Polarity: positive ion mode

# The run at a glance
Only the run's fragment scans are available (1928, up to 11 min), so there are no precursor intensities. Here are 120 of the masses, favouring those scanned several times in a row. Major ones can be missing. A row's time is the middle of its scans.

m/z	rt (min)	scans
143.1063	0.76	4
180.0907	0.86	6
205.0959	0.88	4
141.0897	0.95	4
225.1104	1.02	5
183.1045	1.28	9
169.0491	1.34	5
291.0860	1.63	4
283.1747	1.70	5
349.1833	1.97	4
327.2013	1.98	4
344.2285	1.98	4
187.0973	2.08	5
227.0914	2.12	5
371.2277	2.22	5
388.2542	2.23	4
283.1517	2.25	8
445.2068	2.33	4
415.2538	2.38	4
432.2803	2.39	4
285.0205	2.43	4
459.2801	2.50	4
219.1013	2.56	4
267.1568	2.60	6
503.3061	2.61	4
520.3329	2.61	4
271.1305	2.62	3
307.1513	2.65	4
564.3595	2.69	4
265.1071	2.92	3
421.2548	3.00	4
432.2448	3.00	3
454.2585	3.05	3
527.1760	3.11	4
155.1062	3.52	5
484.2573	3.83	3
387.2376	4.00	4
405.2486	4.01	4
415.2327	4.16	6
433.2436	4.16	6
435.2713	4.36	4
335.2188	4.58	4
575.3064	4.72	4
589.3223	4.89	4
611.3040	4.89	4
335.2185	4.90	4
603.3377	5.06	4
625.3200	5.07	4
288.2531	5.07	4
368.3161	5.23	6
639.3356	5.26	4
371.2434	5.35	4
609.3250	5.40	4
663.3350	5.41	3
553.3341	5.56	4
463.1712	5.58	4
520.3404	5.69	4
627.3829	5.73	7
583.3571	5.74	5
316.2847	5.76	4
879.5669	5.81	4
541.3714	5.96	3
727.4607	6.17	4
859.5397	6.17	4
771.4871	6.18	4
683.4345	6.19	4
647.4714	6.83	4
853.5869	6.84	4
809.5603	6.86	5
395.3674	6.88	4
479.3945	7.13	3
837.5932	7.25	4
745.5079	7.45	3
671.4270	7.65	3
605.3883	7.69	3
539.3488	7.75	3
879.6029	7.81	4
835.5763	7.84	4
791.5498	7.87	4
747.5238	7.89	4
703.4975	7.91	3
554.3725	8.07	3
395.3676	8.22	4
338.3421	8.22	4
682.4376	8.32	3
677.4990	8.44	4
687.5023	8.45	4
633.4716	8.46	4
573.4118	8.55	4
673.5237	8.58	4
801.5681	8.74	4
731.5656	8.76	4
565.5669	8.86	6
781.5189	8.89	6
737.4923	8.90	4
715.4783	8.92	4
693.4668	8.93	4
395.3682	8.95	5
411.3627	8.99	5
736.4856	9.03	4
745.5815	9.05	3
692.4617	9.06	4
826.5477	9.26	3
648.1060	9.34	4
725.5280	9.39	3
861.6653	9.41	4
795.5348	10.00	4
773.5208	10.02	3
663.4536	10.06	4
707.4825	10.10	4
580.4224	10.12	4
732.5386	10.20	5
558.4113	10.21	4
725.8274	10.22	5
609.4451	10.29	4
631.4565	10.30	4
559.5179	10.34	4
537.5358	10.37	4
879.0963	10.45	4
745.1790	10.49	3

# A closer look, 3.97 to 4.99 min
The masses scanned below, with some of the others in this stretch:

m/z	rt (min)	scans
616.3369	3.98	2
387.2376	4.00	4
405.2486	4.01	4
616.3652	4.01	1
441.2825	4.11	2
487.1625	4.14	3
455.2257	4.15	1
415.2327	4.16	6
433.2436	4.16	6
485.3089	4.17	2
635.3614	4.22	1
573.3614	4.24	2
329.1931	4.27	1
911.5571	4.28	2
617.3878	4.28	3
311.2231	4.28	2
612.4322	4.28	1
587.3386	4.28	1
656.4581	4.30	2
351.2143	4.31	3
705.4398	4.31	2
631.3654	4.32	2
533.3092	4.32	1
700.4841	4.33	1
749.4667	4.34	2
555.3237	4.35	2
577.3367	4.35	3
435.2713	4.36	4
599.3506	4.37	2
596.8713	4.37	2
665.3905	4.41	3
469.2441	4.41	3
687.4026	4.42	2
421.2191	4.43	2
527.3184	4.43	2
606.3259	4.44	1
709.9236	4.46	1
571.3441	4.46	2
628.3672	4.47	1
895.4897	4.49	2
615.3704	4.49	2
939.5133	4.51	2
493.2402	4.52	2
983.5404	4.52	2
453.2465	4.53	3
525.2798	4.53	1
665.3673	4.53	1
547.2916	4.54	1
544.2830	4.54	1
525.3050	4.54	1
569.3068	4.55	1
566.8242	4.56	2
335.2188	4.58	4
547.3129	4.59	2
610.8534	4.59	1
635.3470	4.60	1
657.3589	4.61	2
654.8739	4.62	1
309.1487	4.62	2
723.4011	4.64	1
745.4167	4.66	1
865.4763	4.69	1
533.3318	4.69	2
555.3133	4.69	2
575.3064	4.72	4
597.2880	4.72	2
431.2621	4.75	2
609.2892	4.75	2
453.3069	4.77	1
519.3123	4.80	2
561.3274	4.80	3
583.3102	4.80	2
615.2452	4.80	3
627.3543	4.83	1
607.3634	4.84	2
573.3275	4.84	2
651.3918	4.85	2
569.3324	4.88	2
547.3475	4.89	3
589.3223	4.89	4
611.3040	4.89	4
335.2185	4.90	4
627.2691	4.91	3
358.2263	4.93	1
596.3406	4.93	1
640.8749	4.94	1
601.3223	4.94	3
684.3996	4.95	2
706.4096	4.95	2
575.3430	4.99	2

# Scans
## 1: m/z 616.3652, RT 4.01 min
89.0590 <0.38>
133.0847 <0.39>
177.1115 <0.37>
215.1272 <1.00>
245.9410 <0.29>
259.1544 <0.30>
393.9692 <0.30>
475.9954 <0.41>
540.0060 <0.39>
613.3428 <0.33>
Low-mass fragments fit 89.0590 C4H9O2+. Possible markers: 89.0590 (polyethylene glycol unit).

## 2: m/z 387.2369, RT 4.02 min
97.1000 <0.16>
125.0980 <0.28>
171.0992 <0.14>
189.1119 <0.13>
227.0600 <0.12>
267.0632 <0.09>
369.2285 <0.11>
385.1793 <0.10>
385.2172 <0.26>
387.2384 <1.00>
Ion formula C20H35O7+; adduct and structure open. This scan alone may not settle the call.

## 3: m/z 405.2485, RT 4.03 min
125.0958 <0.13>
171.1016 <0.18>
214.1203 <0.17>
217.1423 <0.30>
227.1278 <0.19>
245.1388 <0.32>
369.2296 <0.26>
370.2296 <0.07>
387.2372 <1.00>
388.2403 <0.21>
Tentative composition C20H37O8+.
Assigned peaks:
- m/z 125.0958 C8H13O+
- m/z 171.1016 C9H15O3+
- m/z 217.1423 C11H21O4+
- m/z 227.1278 C12H19O4+
- m/z 245.1388 C12H21O5+
- m/z 387.2372 C20H35O7+

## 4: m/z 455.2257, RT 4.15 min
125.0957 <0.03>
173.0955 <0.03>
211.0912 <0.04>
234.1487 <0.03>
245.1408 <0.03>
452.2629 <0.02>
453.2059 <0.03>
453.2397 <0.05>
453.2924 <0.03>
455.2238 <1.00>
Tentative composition C21H36NaO9+. This scan alone may not settle the call.

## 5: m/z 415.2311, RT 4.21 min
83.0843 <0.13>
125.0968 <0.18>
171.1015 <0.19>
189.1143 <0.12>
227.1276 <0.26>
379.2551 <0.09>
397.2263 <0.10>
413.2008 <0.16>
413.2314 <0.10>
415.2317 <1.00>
Tentative composition C21H35O8+. This ion alone may not settle the call.

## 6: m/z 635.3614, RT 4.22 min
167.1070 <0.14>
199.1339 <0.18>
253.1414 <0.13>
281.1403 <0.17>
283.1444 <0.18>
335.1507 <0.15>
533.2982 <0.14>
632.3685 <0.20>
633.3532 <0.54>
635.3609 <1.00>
Low-mass fragments fit 167.1070 C10H15O2+.

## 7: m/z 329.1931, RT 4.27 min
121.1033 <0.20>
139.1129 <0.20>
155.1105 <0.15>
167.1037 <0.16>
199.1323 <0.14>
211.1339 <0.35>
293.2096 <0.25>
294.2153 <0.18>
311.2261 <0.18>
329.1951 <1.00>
Unassigned.

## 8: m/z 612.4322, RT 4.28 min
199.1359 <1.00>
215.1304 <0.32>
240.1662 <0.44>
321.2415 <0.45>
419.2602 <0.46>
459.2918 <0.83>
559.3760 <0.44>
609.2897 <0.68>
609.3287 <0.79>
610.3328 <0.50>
Tentative composition C30H62NO11+. This ion alone may not settle the call. Some main peaks are unassigned, so the spectrum may be mixed.

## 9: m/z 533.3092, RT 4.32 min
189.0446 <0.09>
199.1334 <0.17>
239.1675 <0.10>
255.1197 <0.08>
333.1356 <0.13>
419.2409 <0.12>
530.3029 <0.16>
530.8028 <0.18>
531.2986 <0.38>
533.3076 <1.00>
Tentative composition C30H45O8+. This scan alone may not settle the call.

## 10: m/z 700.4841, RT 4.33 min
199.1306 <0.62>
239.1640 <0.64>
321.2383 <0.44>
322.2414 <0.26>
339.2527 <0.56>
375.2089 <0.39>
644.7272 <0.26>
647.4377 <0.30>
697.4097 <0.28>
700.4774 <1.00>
Unassigned.

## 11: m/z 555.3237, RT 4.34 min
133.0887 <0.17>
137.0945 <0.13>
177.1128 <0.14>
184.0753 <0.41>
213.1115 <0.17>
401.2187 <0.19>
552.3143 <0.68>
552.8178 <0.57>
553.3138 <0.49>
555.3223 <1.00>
Unassigned.

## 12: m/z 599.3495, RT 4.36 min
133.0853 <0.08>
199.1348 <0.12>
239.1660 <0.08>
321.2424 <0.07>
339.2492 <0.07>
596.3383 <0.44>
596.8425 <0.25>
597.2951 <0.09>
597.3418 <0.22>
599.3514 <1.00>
Unassigned.

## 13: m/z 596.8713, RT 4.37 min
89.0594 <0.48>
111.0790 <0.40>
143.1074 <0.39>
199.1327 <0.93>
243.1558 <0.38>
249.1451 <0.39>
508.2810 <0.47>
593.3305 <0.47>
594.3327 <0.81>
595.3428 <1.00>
Low-mass fragments fit 89.0594 C4H9O2+. Possible markers: 89.0594 (polyethylene glycol unit).

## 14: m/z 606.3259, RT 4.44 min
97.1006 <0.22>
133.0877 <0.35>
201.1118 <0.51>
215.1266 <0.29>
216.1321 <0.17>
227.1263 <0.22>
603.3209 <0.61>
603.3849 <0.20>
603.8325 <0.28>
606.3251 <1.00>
Low-mass fragments fit 97.1006 C7H13+.

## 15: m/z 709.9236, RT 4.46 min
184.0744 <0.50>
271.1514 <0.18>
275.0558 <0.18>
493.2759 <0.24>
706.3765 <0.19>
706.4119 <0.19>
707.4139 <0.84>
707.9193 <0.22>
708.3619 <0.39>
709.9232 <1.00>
Unknown.

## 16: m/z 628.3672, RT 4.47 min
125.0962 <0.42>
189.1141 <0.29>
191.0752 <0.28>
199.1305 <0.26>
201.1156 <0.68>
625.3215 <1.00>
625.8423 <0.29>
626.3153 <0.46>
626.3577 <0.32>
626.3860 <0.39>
Low-mass fragments fit 125.0962 C8H13O+.

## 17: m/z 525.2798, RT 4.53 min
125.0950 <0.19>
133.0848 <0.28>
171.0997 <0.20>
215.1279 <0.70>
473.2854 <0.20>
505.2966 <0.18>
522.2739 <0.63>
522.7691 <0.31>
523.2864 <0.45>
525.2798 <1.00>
No annotation.

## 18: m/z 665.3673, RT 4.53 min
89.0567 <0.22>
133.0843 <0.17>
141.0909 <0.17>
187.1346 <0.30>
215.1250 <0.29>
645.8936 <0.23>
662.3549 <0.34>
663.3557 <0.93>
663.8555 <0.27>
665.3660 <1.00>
Low-mass fragments fit 141.0909 C8H13O2+.

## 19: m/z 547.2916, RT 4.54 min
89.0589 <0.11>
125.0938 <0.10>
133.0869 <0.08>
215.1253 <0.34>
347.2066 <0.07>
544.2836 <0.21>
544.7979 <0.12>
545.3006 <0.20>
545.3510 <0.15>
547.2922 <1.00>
Low-mass fragments fit 89.0589 C4H9O2+. Possible markers: 89.0589 (polyethylene glycol unit).

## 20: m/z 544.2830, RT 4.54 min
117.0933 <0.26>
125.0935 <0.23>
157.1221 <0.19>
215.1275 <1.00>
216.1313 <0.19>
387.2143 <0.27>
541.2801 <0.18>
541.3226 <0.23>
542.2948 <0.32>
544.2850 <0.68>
Low-mass fragments fit 157.1221 C9H17O2+.

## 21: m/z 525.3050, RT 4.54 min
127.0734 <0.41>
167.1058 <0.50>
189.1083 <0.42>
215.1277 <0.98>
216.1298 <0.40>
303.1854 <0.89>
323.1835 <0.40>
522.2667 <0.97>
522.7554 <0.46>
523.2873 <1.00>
Tentative composition C28H45O9+. This scan alone may not settle the call.

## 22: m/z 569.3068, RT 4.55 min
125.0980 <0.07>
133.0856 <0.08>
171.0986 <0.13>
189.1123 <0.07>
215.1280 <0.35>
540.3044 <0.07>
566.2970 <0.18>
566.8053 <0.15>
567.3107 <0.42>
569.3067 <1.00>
Low-mass fragments fit 133.0856 C6H13O3+. Possible markers: 133.0856 (polyethylene glycol unit).

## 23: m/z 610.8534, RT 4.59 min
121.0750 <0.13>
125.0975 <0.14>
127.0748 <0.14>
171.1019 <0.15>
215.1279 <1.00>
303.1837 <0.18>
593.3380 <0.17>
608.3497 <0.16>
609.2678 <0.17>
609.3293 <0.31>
Low-mass fragments fit 171.1019 C9H15O3+.

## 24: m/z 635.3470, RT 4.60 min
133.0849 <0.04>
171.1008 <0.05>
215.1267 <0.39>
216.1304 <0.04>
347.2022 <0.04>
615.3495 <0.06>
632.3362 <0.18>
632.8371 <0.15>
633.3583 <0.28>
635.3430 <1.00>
No annotation.

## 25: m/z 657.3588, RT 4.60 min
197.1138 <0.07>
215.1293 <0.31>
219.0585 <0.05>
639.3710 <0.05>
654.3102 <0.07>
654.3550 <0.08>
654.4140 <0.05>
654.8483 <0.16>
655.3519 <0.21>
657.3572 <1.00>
Tentative composition C35H54NaO10+. This scan alone may not settle the call.

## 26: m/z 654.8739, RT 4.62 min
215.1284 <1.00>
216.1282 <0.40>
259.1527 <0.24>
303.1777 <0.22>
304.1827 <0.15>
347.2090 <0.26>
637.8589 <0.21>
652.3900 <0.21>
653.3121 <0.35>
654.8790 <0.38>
No confident match or formula.

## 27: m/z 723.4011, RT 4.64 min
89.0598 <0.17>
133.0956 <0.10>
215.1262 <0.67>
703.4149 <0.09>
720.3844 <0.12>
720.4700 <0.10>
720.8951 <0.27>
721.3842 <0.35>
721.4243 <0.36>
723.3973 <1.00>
Low-mass fragments fit 89.0598 C4H9O2+. Possible markers: 89.0598 (polyethylene glycol unit).

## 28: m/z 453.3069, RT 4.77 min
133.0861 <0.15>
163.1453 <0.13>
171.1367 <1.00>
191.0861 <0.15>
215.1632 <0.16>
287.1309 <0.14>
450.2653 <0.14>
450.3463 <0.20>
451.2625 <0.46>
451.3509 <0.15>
Low-mass fragments fit 133.0861 C6H13O3+.

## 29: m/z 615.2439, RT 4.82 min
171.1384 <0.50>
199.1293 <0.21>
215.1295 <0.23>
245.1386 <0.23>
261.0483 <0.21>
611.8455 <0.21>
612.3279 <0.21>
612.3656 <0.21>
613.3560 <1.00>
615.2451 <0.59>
Low-mass fragments fit 171.1384 C10H19O2+.

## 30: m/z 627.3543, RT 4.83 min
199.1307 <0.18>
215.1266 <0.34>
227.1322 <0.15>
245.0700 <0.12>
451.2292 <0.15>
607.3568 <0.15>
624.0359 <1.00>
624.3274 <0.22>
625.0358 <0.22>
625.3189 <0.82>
Not annotated.

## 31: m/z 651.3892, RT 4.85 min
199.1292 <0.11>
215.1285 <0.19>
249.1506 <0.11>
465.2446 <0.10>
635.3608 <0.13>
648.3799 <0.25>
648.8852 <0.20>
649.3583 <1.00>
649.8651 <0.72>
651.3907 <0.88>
Tentative composition C36H59O8S+. This scan alone may not settle the call. Some main peaks are unassigned, so the spectrum may be mixed.

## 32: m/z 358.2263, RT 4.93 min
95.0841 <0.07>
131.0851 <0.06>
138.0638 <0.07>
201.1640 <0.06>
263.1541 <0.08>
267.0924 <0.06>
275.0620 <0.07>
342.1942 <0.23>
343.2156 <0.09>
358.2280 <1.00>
Tentative composition C24H28N3+. This scan alone may not settle the call.

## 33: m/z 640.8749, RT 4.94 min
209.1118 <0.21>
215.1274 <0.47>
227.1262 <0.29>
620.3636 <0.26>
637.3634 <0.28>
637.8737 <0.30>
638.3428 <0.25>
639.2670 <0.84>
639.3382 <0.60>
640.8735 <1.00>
Unknown.

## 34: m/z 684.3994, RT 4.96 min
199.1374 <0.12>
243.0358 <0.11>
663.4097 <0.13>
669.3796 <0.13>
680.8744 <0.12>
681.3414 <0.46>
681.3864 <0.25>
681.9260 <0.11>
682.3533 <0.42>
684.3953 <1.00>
Unassigned.

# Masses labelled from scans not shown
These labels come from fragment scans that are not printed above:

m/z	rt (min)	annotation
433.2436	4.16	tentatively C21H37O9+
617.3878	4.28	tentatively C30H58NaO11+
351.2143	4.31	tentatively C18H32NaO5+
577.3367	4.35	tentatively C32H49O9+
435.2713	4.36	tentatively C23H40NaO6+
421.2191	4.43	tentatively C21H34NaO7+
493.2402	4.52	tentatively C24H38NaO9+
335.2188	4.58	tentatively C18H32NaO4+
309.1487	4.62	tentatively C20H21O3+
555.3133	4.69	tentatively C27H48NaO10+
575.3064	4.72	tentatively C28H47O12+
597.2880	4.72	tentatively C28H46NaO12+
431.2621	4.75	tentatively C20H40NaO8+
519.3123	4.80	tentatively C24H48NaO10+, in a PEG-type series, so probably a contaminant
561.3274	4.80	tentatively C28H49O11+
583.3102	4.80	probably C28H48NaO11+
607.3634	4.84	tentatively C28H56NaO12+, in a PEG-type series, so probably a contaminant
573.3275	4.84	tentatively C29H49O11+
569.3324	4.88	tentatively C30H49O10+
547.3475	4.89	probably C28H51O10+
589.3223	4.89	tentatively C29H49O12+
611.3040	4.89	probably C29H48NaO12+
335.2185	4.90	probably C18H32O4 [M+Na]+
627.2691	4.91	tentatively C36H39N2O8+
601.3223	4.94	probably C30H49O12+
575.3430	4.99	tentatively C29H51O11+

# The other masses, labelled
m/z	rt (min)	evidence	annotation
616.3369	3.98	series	probably an ethoxylated polymer, one of a series 44.026 Da apart in neutral mass
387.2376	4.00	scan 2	probably C20H35O7+
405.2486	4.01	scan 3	tentatively C20H37O8+
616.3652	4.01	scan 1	unknown
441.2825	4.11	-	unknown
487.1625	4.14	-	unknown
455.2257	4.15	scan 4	tentatively C21H36NaO9+
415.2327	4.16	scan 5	tentatively C21H35O8+
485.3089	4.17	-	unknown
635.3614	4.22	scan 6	unknown
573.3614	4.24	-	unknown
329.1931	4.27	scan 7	unknown
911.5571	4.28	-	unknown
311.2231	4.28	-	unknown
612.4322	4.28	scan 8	tentatively C30H62NO11+ (the spectrum may be mixed)
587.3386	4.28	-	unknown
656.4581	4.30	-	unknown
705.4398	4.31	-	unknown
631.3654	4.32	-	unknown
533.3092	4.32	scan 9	tentatively C30H45O8+
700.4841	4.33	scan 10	unknown
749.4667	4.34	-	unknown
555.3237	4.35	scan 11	unknown
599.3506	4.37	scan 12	unknown
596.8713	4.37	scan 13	unknown
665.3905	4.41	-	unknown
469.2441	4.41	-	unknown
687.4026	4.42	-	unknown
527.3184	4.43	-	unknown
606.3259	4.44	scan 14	unknown
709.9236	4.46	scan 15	unknown
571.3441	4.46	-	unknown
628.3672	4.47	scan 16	unknown
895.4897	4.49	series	probably an ethoxylated polymer, one of a series 44.026 Da apart in neutral mass
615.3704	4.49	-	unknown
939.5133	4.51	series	probably an ethoxylated polymer, one of a series 44.026 Da apart in neutral mass
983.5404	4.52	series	probably an ethoxylated polymer, one of a series 44.026 Da apart in neutral mass
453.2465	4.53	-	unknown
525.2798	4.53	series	probably an ethoxylated polymer, one of a series 44.026 Da apart in neutral mass
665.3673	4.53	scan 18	unknown
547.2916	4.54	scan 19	unknown
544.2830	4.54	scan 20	unknown
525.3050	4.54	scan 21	tentatively C28H45O9+
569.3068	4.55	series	probably an ethoxylated polymer, one of a series 44.026 Da apart in neutral mass
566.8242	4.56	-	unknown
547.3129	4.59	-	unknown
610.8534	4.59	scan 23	unknown
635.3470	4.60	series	probably an ethoxylated polymer, one of a series 44.026 Da apart in neutral mass
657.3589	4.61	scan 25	tentatively C35H54NaO10+, in a PEG-type series, so probably a contaminant
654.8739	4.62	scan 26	unknown
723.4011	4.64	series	probably an ethoxylated polymer, one of a series 44.026 Da apart in neutral mass
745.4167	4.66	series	probably an ethoxylated polymer, one of a series 44.026 Da apart in neutral mass
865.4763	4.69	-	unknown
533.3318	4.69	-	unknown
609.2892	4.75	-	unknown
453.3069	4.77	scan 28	unknown
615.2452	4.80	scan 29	unknown
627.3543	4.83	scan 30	unknown
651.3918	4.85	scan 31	tentatively C36H59O8S+ (the spectrum may be mixed), in a PEG-type series, so probably a contaminant
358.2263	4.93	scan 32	tentatively C24H28N3+
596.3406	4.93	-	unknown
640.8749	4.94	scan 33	unknown
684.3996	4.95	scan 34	unknown
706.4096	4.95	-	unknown